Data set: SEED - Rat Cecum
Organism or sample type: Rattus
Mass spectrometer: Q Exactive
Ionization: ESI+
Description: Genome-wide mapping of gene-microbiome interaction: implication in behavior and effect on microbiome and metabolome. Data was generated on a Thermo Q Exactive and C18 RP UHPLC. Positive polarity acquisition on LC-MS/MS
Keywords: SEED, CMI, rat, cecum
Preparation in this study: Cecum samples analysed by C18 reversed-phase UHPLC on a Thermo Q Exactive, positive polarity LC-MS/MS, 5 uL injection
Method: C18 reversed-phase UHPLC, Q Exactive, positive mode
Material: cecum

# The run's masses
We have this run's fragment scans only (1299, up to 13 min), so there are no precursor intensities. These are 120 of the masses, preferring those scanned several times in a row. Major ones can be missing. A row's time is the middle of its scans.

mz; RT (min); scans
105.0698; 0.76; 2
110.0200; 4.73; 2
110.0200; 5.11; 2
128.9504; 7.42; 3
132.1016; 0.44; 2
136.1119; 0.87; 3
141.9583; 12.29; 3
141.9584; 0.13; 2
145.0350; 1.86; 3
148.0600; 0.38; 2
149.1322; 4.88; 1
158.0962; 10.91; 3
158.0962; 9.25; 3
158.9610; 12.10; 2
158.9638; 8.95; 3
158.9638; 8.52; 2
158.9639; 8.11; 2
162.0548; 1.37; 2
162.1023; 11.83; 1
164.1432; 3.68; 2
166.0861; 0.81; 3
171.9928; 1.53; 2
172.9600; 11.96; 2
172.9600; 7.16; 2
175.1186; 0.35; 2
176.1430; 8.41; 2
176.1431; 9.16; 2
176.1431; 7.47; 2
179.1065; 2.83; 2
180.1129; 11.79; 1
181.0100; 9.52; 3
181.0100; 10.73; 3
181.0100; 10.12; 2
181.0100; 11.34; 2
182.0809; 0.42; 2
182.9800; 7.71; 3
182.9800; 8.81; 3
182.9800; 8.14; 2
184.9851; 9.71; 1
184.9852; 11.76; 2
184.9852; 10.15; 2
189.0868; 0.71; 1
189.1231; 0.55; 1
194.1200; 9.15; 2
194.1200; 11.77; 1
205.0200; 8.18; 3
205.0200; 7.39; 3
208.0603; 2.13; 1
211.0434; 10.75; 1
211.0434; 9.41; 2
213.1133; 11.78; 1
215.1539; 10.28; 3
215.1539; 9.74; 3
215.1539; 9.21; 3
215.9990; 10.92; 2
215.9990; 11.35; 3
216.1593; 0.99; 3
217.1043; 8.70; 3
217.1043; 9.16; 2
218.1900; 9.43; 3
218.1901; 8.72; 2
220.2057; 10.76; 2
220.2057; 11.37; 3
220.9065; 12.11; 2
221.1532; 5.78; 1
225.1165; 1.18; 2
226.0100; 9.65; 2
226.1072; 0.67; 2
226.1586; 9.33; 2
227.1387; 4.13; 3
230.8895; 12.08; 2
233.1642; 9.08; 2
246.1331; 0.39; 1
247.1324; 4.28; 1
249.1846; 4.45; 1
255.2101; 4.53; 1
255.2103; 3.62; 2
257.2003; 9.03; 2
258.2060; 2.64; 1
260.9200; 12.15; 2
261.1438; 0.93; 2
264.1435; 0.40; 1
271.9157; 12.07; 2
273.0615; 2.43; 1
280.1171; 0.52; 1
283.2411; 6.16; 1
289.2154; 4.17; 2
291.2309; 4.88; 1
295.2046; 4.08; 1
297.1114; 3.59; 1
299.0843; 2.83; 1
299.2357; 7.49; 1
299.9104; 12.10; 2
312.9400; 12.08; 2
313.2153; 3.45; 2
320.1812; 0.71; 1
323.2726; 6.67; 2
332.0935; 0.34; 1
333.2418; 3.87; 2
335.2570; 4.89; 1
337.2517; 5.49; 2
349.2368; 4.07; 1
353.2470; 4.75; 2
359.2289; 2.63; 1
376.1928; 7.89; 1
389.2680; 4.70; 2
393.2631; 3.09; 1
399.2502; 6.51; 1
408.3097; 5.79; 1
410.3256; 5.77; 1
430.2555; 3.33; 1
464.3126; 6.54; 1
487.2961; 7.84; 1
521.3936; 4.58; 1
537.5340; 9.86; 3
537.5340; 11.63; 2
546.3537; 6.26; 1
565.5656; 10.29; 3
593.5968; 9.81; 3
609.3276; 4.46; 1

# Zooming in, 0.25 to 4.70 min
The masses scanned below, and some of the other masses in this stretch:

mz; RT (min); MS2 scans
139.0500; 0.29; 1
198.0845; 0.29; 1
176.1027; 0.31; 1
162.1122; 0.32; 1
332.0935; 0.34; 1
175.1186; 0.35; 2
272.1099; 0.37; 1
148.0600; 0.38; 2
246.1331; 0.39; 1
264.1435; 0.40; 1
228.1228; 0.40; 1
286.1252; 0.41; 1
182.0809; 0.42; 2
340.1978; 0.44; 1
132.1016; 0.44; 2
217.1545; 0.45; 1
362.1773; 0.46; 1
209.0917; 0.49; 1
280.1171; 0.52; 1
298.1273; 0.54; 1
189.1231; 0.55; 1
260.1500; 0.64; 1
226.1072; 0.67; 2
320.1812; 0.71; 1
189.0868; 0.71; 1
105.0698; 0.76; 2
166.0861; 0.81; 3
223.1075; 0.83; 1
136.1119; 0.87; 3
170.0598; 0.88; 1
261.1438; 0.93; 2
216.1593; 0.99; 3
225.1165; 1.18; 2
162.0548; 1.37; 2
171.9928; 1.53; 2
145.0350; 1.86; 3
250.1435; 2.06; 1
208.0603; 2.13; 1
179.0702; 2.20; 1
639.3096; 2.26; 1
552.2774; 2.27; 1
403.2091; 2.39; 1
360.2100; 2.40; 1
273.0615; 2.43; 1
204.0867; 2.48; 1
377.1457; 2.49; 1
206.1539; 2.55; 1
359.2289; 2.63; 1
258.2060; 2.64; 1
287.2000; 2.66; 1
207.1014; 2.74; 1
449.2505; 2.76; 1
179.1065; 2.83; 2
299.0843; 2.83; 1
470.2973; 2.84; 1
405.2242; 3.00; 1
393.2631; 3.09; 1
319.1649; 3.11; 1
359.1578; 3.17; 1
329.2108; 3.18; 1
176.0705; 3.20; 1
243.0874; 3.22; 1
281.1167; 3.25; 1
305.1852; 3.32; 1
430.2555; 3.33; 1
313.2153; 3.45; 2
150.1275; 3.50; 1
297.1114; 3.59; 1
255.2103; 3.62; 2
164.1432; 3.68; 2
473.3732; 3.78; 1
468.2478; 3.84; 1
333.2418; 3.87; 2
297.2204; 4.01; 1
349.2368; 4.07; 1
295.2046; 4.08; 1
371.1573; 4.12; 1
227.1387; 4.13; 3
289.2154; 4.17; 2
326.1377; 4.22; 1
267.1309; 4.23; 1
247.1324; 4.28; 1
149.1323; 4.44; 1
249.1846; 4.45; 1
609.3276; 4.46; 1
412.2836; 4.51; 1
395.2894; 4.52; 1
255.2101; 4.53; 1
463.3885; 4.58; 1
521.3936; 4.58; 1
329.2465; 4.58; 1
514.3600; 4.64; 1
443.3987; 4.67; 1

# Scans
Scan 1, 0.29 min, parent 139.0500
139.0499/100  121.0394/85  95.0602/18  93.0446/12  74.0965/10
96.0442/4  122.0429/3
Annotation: Neutral formula C6H6N2O2 ([M+H]+); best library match Urocanic acid, SMILES C(=O)(O)C=Cc1c[nH]cn1.
Assigned peaks:
93.0446 = C5H5N2+ loss of CH2O2
95.0602 = C5H7N2+ loss of CO2
121.0394 = C6H5N2O+ loss of H2O
139.0499 = C6H7N2O2+ (precursor)

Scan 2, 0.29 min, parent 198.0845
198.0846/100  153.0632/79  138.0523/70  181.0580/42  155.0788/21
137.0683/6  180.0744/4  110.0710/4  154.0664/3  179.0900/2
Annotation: Putatively Citrulline (C6H13N3O3, [M+Na]+): O=C(O)C(N)CCCNC(N)=O.
Assigned peaks:
137.0683 = C5H10N2NaO+ loss of CH3NO2
138.0523 = C5H9NNaO2+ loss of CH4N2O
153.0632 = C5H10N2NaO2+ loss of CH3NO
155.0788 = C5H12N2NaO2+ loss of HNCO
180.0744 = C6H11N3NaO2+ loss of H2O
181.0580 = C6H10N2NaO3+ loss of NH3
198.0846 = C6H13N3NaO3+ (precursor)

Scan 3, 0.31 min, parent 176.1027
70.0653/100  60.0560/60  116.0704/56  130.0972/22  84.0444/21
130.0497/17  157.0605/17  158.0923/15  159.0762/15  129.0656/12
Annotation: Appears at about the same time as scan 2, and together they fit one molecule, C6H13N3O3, as [M+Na]+ there and [M+H]+ here. That would make the ion C6H14N3O3+.
Assigned peaks:
70.0653 = C4H8N+
116.0704 = C5H10NO2+ loss of CH4N2O
130.0972 = C5H12N3O+ loss of CH2O2
158.0923 = C6H12N3O2+ loss of H2O
159.0762 = C6H11N2O3+ loss of NH3

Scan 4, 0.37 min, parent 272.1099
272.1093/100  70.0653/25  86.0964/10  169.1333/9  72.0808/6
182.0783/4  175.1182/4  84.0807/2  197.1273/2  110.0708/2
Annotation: Ion formula C10H19NNaO6+; adduct and structure open. This ion alone may not settle the call.
Assigned peaks:
70.0653 = C4H8N+
72.0808 = C4H10N+
84.0807 = C5H10N+
86.0964 = C5H12N+
182.0783 = C7H13NNaO3+ loss of C3H6O3
272.1093 = C10H19NNaO6+ (precursor)

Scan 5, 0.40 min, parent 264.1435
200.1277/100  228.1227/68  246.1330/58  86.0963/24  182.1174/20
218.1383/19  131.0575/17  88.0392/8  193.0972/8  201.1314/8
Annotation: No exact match. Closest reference: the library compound, CC(C)CC(NC(C=O)C(O)C(O)C(O)CO)C(=O)O ([M+H]+ 294.1547), shifted by -30.0106 (-CH2O). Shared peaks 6, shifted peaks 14. That gives C11H21NO6 ([M+H]+). The link is tentative.
Assigned peaks:
86.0963 = C5H12N+
88.0392 = C3H6NO2+
182.1174 = C10H16NO2+
200.1277 = C10H18NO3+ loss of CH2O2 + H2O
218.1383 = C10H20NO4+ loss of CH2O2
228.1227 = C11H18NO4+ loss of 2 H2O
246.1330 = C11H20NO5+ loss of H2O

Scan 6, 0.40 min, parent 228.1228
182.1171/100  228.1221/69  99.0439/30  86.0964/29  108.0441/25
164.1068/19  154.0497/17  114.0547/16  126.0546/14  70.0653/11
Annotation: Elutes with scan 5, and together they fit one molecule, C11H21NO6, as [M+H]+ there and [M+H-2H2O]+ here. That would make the ion C11H18NO4+.
Assigned peaks:
70.0653 = C4H8N+
86.0964 = C5H12N+
99.0439 = C5H7O2+
108.0441 = C6H6NO+
114.0547 = C5H8NO2+
126.0546 = C6H8NO2+
154.0497 = C7H8NO3+ loss of C4H10O
164.1068 = C10H14NO+ loss of CH2O2 + H2O
182.1171 = C10H16NO2+ loss of CH2O2
228.1221 = C11H18NO4+ (precursor)

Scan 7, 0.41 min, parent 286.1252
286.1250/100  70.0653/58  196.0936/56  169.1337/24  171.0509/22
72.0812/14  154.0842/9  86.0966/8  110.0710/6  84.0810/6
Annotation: Elutes with scan 5, and the two masses fit one molecule, C11H21NO6, as [M+H]+ there and [M+Na]+ here. So this ion is probably C11H21NNaO6+.
Assigned peaks:
70.0653 = C4H8N+
72.0812 = C4H10N+
84.0810 = C5H10N+
86.0966 = C5H12N+
154.0842 = C6H13NNaO2+
196.0936 = C8H15NNaO3+ loss of C3H6O3
286.1250 = C11H21NNaO6+ (precursor)

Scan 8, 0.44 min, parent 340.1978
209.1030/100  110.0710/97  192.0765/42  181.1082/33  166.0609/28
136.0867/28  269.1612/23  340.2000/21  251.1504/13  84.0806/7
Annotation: Likely formula C15H25N5O4 ([M+H]+, ion C15H26N5O4+).
Assigned peaks:
84.0806 = C5H10N+
110.0710 = C5H8N3+
136.0867 = C7H10N3+
166.0609 = C7H8N3O2+
181.1082 = C8H13N4O+
192.0765 = C9H10N3O2+
209.1030 = C9H13N4O2+
251.1504 = C12H19N4O2+ loss of C3H7NO2
269.1612 = C12H21N4O3+ loss of C3H5NO
340.2000 = C15H26N5O4+ (precursor)
Candidates for C15H25N5O4 [M+H]+, with the chance of each:
CCC(C)C(NC(=O)C(Cc1cnc[nH]1)NC(=O)C(C)N)C(=O)O (0.14)
CC(C)CC(NC(=O)C(Cc1cnc[nH]1)NC(=O)C(C)N)C(=O)O (0.13)
not listed (0.73)

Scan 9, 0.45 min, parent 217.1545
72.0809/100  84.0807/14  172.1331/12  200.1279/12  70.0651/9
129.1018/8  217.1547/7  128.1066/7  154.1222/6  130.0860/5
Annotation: Likely formula C10H20N2O3 ([M+H]+, ion C10H21N2O3+).
Assigned peaks:
70.0651 = C4H8N+
72.0809 = C4H10N+
84.0807 = C5H10N+
128.1066 = C7H14NO+ loss of C3H7NO2
129.1018 = C6H13N2O+ loss of C4H8O2
130.0860 = C6H12NO2+ loss of C4H9NO
154.1222 = C9H16NO+ loss of CH5NO2
172.1331 = C9H18NO2+ loss of CH3NO
200.1279 = C10H18NO3+ loss of NH3
217.1547 = C10H21N2O3+ (precursor)
Candidates for C10H20N2O3 [M+H]+, with the chance of each:
Valylvaline, CC(C)C(N)C(=O)NC(C(=O)O)C(C)C (0.24)
not listed (0.76)

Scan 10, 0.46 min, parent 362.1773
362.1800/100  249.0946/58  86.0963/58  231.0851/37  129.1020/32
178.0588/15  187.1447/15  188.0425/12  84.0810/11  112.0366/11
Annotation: Likely formula C15H25N5O4 ([M+Na]+, ion C15H25N5NaO4+). Likely class: Polypeptides.
Assigned peaks:
84.0810 = C5H10N+
86.0963 = C5H12N+
112.0366 = C3H7NNaO2+
129.1020 = C6H13N2O+
178.0588 = C6H9N3NaO2+
188.0425 = C7H7N3NaO2+
231.0851 = C9H12N4NaO2+
249.0946 = C9H14N4NaO3+
362.1800 = C15H25N5NaO4+ (precursor)

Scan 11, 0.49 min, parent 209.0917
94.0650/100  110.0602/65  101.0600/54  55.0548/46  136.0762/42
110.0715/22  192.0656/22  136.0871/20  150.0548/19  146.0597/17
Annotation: [M+H]+ of C10H12N2O3; best candidate, uncertain: Kynurenine, Nc1ccccc1C(=O)CC(N)C(=O)O.
Assigned peaks:
55.0548 = C4H7+
94.0650 = C6H8N+
101.0600 = C5H9O2+
110.0602 = C6H8NO+ loss of C4H5NO2
136.0762 = C8H10NO+ loss of C2H3NO2
136.0871 = C9H12O+•
146.0597 = C9H8NO+ loss of CH5NO2
150.0548 = C8H8NO2+ loss of C2H5NO
192.0656 = C10H10NO3+ loss of NH3
Candidates for C10H12N2O3 [M+H]+, with the chance of each:
Kynurenine, Nc1ccccc1C(=O)CC(N)C(=O)O (0.67)
not listed (0.33)

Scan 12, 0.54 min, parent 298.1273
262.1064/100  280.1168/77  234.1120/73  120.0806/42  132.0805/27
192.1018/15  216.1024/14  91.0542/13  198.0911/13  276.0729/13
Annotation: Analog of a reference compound (O=CC(NC(Cc1ccccc1)C(=O)O)C(O)C(O)C(O)CO); mass difference -30.0106, -CH2O. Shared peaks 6, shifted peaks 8. Formula C14H19NO6, [M+H]+. The scaffold is a hypothesis.
Assigned peaks:
91.0542 = C7H7+
120.0806 = C8H10N+
132.0805 = C9H10N+
192.1018 = C11H14NO2+
198.0911 = C13H12NO+
216.1024 = C13H14NO2+
234.1120 = C13H16NO3+ loss of CH2O2 + H2O
262.1064 = C14H16NO4+ loss of 2 H2O
280.1168 = C14H18NO5+ loss of H2O

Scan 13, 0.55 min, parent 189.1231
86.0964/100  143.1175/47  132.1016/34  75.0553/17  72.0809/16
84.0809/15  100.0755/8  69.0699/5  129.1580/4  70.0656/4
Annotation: Likely formula C8H16N2O3 ([M+H]+, ion C8H17N2O3+).
Assigned peaks:
69.0699 = C5H9+
72.0809 = C4H10N+
75.0553 = C2H7N2O+
84.0809 = C5H10N+
86.0964 = C5H12N+
100.0755 = C5H10NO+ loss of C3H7NO2
132.1016 = C6H14NO2+ loss of C2H3NO
143.1175 = C7H15N2O+ loss of CH2O2
Candidates for C8H16N2O3 [M+H]+, with the chance of each:
Gly-Ile, CCC(C)C(NC(=O)CN)C(=O)O (0.15)
Gly-Leu, CC(C)CC(NC(=O)CN)C(=O)O (0.12)
not listed (0.73)

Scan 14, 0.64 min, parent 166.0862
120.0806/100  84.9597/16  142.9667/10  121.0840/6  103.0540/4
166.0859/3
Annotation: Ion formula C9H12NO2+; adduct and structure open.
Assigned peaks:
120.0806 = C8H10N+ loss of CH2O2
166.0859 = C9H12NO2+ (precursor)

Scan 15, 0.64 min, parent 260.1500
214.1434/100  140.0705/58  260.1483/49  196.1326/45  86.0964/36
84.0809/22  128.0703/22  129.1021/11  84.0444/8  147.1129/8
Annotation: Likely formula C12H21NO5 ([M+H]+, ion C12H22NO5+).
Assigned peaks:
84.0444 = C4H6NO+
84.0809 = C5H10N+
86.0964 = C5H12N+
128.0703 = C6H10NO2+
140.0705 = C7H10NO2+
196.1326 = C11H18NO2+ loss of CH2O2 + H2O
214.1434 = C11H20NO3+ loss of CH2O2
260.1483 = C12H22NO5+ (precursor)
Candidates for C12H21NO5 [M+H]+, with the chance of each:
CC(=O)C(CCC(=O)O)NC(CC(C)C)C(=O)O (in silico) (0.10)
not listed (0.90)

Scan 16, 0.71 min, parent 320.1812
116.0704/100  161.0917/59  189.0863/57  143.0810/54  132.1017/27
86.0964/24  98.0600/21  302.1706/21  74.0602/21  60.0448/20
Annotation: Likely formula C13H25N3O6 ([M+H]+, ion C13H26N3O6+).
Assigned peaks:
60.0448 = C2H6NO+
74.0602 = C3H8NO+
86.0964 = C5H12N+
98.0600 = C5H8NO+
116.0704 = C5H10NO2+
132.1017 = C6H14NO2+
143.0810 = C6H11N2O2+
161.0917 = C6H13N2O3+
189.0863 = C7H13N2O4+
302.1706 = C13H24N3O5+ loss of H2O
Candidates for C13H25N3O6 [M+H]+, with the chance of each:
Ser-Thr-Ile, CCC(C)C(NC(=O)C(NC(=O)C(N)CO)C(C)O)C(=O)O (0.11)
Ser-Thr-Leu, CC(C)CC(NC(=O)C(NC(=O)C(N)CO)C(C)O)C(=O)O (0.10)
not listed (0.79)

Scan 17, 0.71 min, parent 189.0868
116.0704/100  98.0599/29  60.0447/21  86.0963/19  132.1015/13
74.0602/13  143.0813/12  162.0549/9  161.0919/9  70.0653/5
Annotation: Ion formula C7H13N2O4+; adduct and structure open.
Assigned peaks:
60.0447 = C2H6NO+
70.0653 = C4H8N+
74.0602 = C3H8NO+
86.0963 = C5H12N+
98.0599 = C5H8NO+ loss of C2H5NO3
116.0704 = C5H10NO2+ loss of C2H3NO2
143.0813 = C6H11N2O2+ loss of CH2O2
161.0919 = C6H13N2O3+ loss of CO

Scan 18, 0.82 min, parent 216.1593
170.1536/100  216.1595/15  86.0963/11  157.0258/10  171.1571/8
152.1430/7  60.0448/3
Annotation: Likely formula C11H21NO3 ([M+H]+, ion C11H22NO3+).
Assigned peaks:
86.0963 = C5H12N+
152.1430 = C10H18N+ loss of CH2O2 + H2O
170.1536 = C10H20NO+ loss of CH2O2
216.1595 = C11H22NO3+ (precursor)
Candidates for C11H21NO3 [M+H]+, with the chance of each:
CCC(C)C(NC(C)CC(C)=O)C(=O)O (0.23)
CC(=O)CC(C)NC(CC(C)C)C(=O)O (0.11)
not listed (0.66)

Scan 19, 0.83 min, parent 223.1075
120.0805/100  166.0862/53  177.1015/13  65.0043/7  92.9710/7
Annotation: [M+H]+ of C11H14N2O3: Glycyl-phenylalanine, NCC(=O)NC(Cc1ccccc1)C(=O)O, or an isomer much like it. Likely class: Carboxylic acids and derivatives.
Assigned peaks:
120.0805 = C8H10N+
166.0862 = C9H12NO2+ loss of C2H3NO
177.1015 = C10H13N2O+ loss of CH2O2

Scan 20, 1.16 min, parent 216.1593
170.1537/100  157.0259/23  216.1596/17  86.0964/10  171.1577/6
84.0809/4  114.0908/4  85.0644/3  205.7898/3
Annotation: Likely formula C11H21NO3 ([M+H]+, ion C11H22NO3+).
Assigned peaks:
84.0809 = C5H10N+
86.0964 = C5H12N+
114.0908 = C6H12NO+
170.1537 = C10H20NO+ loss of CH2O2
216.1596 = C11H22NO3+ (precursor)
Candidates for C11H21NO3 [M+H]+, with the chance of each:
CCC(C)C(NC(C)CC(C)=O)C(=O)O (0.23)
CC(=O)CC(C)NC(CC(C)C)C(=O)O (0.11)
not listed (0.66)

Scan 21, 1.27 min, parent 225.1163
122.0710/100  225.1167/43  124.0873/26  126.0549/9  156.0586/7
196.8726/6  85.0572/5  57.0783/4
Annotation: Likely formula C10H16N4S ([M+H]+, ion C10H17N4S+).
Assigned peaks:
122.0710 = C6H8N3+
124.0873 = C6H10N3+
156.0586 = C6H10N3S+ loss of C4H7N
225.1167 = C10H17N4S+ (precursor)

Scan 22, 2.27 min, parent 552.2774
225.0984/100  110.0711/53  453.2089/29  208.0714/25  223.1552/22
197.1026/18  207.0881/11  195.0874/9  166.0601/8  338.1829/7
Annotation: Best ion formula, uncertain: C24H38N7O8+.
Assigned peaks:
110.0711 = C5H8N3+
166.0601 = C7H8N3O2+
195.0874 = C8H11N4O2+
207.0881 = C9H11N4O2+
208.0714 = C9H10N3O3+
223.1552 = C11H19N4O+
225.0984 = C9H13N4O3+
453.2089 = C19H29N6O7+ loss of C5H9NO

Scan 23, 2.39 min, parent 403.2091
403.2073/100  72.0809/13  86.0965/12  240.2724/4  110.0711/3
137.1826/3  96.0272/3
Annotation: Small ions: 110.0711 C5H8N3+, 86.0965 C5H12N+, 72.0809 C4H10N+. Often a marker: 110.0711 (histidine immonium), 86.0965 (leucine or isoleucine immonium); isomers are possible. No formula scored well. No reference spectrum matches.

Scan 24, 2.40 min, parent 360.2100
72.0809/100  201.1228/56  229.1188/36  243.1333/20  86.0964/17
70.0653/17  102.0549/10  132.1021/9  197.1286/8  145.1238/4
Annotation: Small ions: 132.1021 C6H14NO2+, 102.0549 C4H8NO2+, 86.0964 C5H12N+, 72.0809 C4H10N+, 70.0653 C4H8N+. Often a marker: 86.0964 (leucine or isoleucine immonium), 70.0653 (proline immonium); isomers are possible. No formula scored well. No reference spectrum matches.

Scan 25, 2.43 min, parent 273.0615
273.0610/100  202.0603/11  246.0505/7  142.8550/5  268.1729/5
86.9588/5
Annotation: Best ion formula, uncertain: C12H9N4O4+.
Assigned peaks:
202.0603 = C10H8N3O2+ loss of C2HNO2
246.0505 = C11H8N3O4+ loss of HCN
273.0610 = C12H9N4O4+ (precursor)
Candidates for C12H8N4O4 [M+H]+, with the chance of each:
7-methyl-2,4-dioxo-1H-benzo[g]pteridine-8-carboxylic acid, Cc1cc2nc3c(=O)[nH]c(=O)[nH]c3nc2cc1C(=O)O (0.07)
10-methyl-2,4-dioxobenzo[g]pteridine-7-carboxylic acid, Cn1c2nc(=O)[nH]c(=O)c-2nc2cc(C(=O)O)ccc21 (0.05)
8-methyl-2,4-dioxo-1H-benzo[g]pteridine-7-carboxylic acid, Cc1cc2nc3[nH]c(=O)[nH]c(=O)c3nc2cc1C(=O)O (0.04)
not listed (0.84)

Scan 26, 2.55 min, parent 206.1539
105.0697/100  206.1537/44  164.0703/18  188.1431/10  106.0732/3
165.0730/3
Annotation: Best ion formula, uncertain: C13H20NO+.
Assigned peaks:
105.0697 = C8H9+
188.1431 = C13H18N+ loss of H2O
206.1537 = C13H20NO+ (precursor)

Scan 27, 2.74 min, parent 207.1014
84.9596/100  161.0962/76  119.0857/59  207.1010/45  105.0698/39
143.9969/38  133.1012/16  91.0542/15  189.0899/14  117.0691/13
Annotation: Ion formula C12H15O3+; adduct and structure open.
Assigned peaks:
91.0542 = C7H7+
105.0698 = C8H9+
117.0691 = C9H9+ loss of C3H6O3
119.0857 = C9H11+ loss of C3H4O3
133.1012 = C10H13+ loss of C2H2O3
161.0962 = C11H13O+ loss of CH2O2
189.0899 = C12H13O2+ loss of H2O
207.1010 = C12H15O3+ (precursor)
Candidates for C12H14O3 [M+H]+, with the chance of each:
4-methyl-2-oxatricyclo[6.3.1.04,12]dodec-7-ene-3,9-dione, CC12CCC=C3C(=O)CCC(OC1=O)C32 (0.08)
3a,4,5,6,9,10-hexahydro-1H-benzo[d][1]benzofuran-2,8-dione, O=C1C=C2CCCC3OC(=O)CC23CC1 (0.08)
CC12CCC(=O)C1C1(C=CC(=O)O1)CC2 (0.06)
not listed (0.78)

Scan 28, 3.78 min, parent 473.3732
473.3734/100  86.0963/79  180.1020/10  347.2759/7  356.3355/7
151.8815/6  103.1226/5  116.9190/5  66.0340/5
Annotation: Best ion formula, uncertain: C29H49N2O3+.
Assigned peaks:
66.0340 = C4H4N+
86.0963 = C5H12N+
103.1226 = C5H15N2+
180.1020 = C10H14NO2+
473.3734 = C29H49N2O3+ (precursor)

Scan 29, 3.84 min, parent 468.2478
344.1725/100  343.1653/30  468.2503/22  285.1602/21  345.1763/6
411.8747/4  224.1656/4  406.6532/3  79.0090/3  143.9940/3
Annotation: Ranked ion formulas (unconfirmed): C26H34N3O5+ 0.30. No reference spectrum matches.

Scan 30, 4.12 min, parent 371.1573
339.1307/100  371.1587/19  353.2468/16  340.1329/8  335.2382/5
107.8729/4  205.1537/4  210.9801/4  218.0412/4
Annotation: Best ion formula, uncertain: C18H24N2NaO5+.
Assigned peaks:
339.1307 = C17H20N2NaO4+ loss of CH4O
371.1587 = C18H24N2NaO5+ (precursor)

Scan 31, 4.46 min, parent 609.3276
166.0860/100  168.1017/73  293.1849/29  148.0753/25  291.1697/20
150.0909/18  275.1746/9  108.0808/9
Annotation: Ion formula C33H45N4O7+; adduct and structure open.
Assigned peaks:
108.0808 = C7H10N+
148.0753 = C9H10NO+
150.0909 = C9H12NO+
166.0860 = C9H12NO2+
168.1017 = C9H14NO2+
275.1746 = C16H23N2O2+
291.1697 = C16H23N2O3+
293.1849 = C16H25N2O3+

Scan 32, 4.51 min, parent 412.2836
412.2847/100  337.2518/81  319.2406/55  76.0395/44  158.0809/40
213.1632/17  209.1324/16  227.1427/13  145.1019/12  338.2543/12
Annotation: Likely formula C26H41NO5 ([M+H-2H2O]+, ion C26H38NO3+).
Assigned peaks:
76.0395 = C2H6NO2+
158.0809 = C7H12NO3+
209.1324 = C16H17+
213.1632 = C16H21+
227.1427 = C16H19O+
319.2406 = C24H31+ loss of C2H7NO3
337.2518 = C24H33O+ loss of C2H5NO2
412.2847 = C26H38NO3+ (precursor)

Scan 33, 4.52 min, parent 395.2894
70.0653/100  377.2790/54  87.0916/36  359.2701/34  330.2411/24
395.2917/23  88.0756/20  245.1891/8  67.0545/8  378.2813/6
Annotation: Likely formula C22H38N2O4 ([M+H]+, ion C22H39N2O4+).
Assigned peaks:
67.0545 = C5H7+
70.0653 = C4H8N+
87.0916 = C4H11N2+
88.0756 = C4H10NO+
245.1891 = C17H25O+
330.2411 = C21H32NO2+
377.2790 = C22H37N2O3+ loss of H2O
395.2917 = C22H39N2O4+ (precursor)

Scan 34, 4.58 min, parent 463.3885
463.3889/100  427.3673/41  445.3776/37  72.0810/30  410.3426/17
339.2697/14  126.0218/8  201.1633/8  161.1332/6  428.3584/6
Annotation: Likely formula C28H50N2O3 ([M+H]+, ion C28H51N2O3+).
Assigned peaks:
72.0810 = C4H10N+
161.1332 = C12H17+
201.1633 = C15H21+
427.3673 = C28H47N2O+ loss of 2 H2O
445.3776 = C28H49N2O2+ loss of H2O
463.3889 = C28H51N2O3+ (precursor)

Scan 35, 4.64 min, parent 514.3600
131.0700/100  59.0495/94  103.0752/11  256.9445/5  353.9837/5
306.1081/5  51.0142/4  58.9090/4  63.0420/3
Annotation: Likely formula C24H48O10 ([M+NH4]+, ion C24H52NO10+).
Assigned peaks:
59.0495 = C3H7O+
103.0752 = C5H11O2+
131.0700 = C6H11O3+
Candidates for C24H48O10 [M+NH4]+, with the chance of each:
CC(O)COC(C)COC(C)COC(C)COC(C)COC(C)COC(C)COC(C)C(=O)O (in silico) (0.16)
CC(O)COC(C)COC(C)COC(C)C(=O)OC(C)COC(C)COC(C)COC(C)CO (0.08)
CC(O)COC(C)COC(C)COC(C)COC(C)COC(C)COC(C)COCCC(=O)O (0.04)
not listed (0.72)

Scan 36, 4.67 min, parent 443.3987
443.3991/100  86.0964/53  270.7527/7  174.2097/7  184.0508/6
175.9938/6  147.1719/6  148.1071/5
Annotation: Ion formula C29H51N2O+; adduct and structure open.
Assigned peaks:
86.0964 = C5H12N+
443.3991 = C29H51N2O+ (precursor)
Candidates, with the chance of each:
CC12CCC3C(CCC4CC(O)C(N5CCCCC5)CC43C)C1CC(N1CCCCC1)C2 as [M+H]+ (0.07)
CC(CCC(=O)NCCCCCN)C1CCC2C3CCC4CC(O)CCC4(C)C3CCC12C as [M+H-H2O]+ (in silico) (0.04)
CC12CCC3C(CCC4CCC(O)(N5CCCCC5)CC43C)C1CC(N1CCCCC1)C2 as [M+H]+ (0.04)
not listed (0.85)

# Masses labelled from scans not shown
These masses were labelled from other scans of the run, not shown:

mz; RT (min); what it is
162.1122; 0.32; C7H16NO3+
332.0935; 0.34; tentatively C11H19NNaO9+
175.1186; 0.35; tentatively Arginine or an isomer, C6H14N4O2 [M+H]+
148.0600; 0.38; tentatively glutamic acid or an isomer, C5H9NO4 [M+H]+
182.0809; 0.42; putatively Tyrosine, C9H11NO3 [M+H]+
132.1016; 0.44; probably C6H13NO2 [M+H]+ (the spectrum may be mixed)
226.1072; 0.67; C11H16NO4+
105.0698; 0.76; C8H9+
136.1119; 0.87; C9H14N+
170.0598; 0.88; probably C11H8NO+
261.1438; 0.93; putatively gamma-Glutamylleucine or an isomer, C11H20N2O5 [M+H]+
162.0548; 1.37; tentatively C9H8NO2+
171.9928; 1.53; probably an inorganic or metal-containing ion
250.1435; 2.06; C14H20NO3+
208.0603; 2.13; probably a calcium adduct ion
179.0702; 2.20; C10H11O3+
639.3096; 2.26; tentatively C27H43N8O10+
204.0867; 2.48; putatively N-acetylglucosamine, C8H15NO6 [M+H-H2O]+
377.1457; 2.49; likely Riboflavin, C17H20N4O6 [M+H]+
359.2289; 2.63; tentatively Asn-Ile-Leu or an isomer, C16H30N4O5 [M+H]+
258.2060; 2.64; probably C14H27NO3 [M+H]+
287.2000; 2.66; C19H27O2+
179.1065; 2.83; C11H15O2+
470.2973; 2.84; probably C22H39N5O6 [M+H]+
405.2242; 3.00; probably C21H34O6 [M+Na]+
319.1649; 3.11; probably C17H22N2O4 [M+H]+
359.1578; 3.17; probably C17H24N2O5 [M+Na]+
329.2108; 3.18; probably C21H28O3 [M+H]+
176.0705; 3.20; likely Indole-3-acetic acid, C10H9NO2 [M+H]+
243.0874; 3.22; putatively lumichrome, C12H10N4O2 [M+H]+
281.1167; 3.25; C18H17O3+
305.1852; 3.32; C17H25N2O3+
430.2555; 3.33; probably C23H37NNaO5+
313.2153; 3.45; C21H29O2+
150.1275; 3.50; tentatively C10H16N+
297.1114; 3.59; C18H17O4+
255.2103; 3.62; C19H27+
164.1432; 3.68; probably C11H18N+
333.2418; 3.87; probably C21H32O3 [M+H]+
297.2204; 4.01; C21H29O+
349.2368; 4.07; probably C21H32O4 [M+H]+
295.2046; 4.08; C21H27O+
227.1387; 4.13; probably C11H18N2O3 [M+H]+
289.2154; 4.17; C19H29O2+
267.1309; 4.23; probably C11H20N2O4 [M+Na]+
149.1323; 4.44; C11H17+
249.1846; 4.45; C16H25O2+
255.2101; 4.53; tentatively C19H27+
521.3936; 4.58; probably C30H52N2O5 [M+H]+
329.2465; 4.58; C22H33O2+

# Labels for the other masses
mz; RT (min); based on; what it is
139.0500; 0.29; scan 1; putatively Urocanic acid, C6H6N2O2 [M+H]+
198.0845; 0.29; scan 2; putatively Citrulline, C6H13N3O3 [M+Na]+
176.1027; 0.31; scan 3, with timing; probably [M+H]+ of the molecule that gives 198.0845 (putatively Citrulline)
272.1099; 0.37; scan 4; probably C10H19NNaO6+
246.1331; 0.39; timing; probably [M+H-H2O]+ of the molecule that gives 264.1435 (C11H21NO6)
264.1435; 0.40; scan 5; probably C11H21NO6 [M+H]+
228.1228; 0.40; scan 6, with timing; probably [M+H-2H2O]+ of the molecule that gives 264.1435 (C11H21NO6)
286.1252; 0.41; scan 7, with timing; probably [M+Na]+ of the molecule that gives 264.1435 (C11H21NO6)
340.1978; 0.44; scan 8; probably C15H25N5O4 [M+H]+
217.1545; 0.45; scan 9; probably C10H20N2O3 [M+H]+
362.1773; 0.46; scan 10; probably C15H25N5O4 [M+Na]+
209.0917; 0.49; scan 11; tentatively Kynurenine, C10H12N2O3 [M+H]+
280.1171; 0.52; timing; probably [M+H-H2O]+ of the molecule that gives 298.1273 (C14H19NO6)
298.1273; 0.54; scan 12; probably C14H19NO6 [M+H]+
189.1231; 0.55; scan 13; probably C8H16N2O3 [M+H]+
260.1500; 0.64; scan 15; probably C12H21NO5 [M+H]+
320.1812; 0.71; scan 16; probably C13H25N3O6 [M+H]+
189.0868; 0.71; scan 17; C7H13N2O4+
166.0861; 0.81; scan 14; C9H12NO2+
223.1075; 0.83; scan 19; Glycyl-phenylalanine or an isomer, C11H14N2O3 [M+H]+
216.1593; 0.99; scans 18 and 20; probably C11H21NO3 [M+H]+
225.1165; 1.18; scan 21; probably C10H16N4S [M+H]+
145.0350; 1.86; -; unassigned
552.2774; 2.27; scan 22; tentatively C24H38N7O8+
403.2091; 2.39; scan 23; unassigned
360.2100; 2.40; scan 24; unassigned
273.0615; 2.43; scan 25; tentatively C12H9N4O4+
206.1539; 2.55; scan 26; tentatively C13H20NO+
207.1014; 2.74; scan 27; C12H15O3+
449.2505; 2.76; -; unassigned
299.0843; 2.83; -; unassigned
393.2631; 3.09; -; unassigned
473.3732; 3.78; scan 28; tentatively C29H49N2O3+
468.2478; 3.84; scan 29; unassigned
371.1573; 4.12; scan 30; tentatively C18H24N2NaO5+
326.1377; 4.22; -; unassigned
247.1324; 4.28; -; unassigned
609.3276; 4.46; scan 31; C33H45N4O7+
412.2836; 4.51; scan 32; probably C26H41NO5 [M+H-2H2O]+
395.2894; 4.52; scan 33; probably C22H38N2O4 [M+H]+
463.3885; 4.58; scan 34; probably C28H50N2O3 [M+H]+
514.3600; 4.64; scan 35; probably C24H48O10 [M+NH4]+
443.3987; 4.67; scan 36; C29H51N2O+

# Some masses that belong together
- At 0.29 min, 2 masses probably come from one molecule, putatively Citrulline (C6H13N3O3): 198.0845 [M+Na]+ and 176.1027 [M+H]+.
- At 0.40 min, 4 masses probably come from one molecule, C11H21NO6: 264.1435 [M+H]+, 286.1252 [M+Na]+, 246.1331 [M+H-H2O]+ and 228.1228 [M+H-2H2O]+.
- At 0.54 min, 2 masses probably come from one molecule, C14H19NO6: 298.1273 [M+H]+ and 280.1171 [M+H-H2O]+.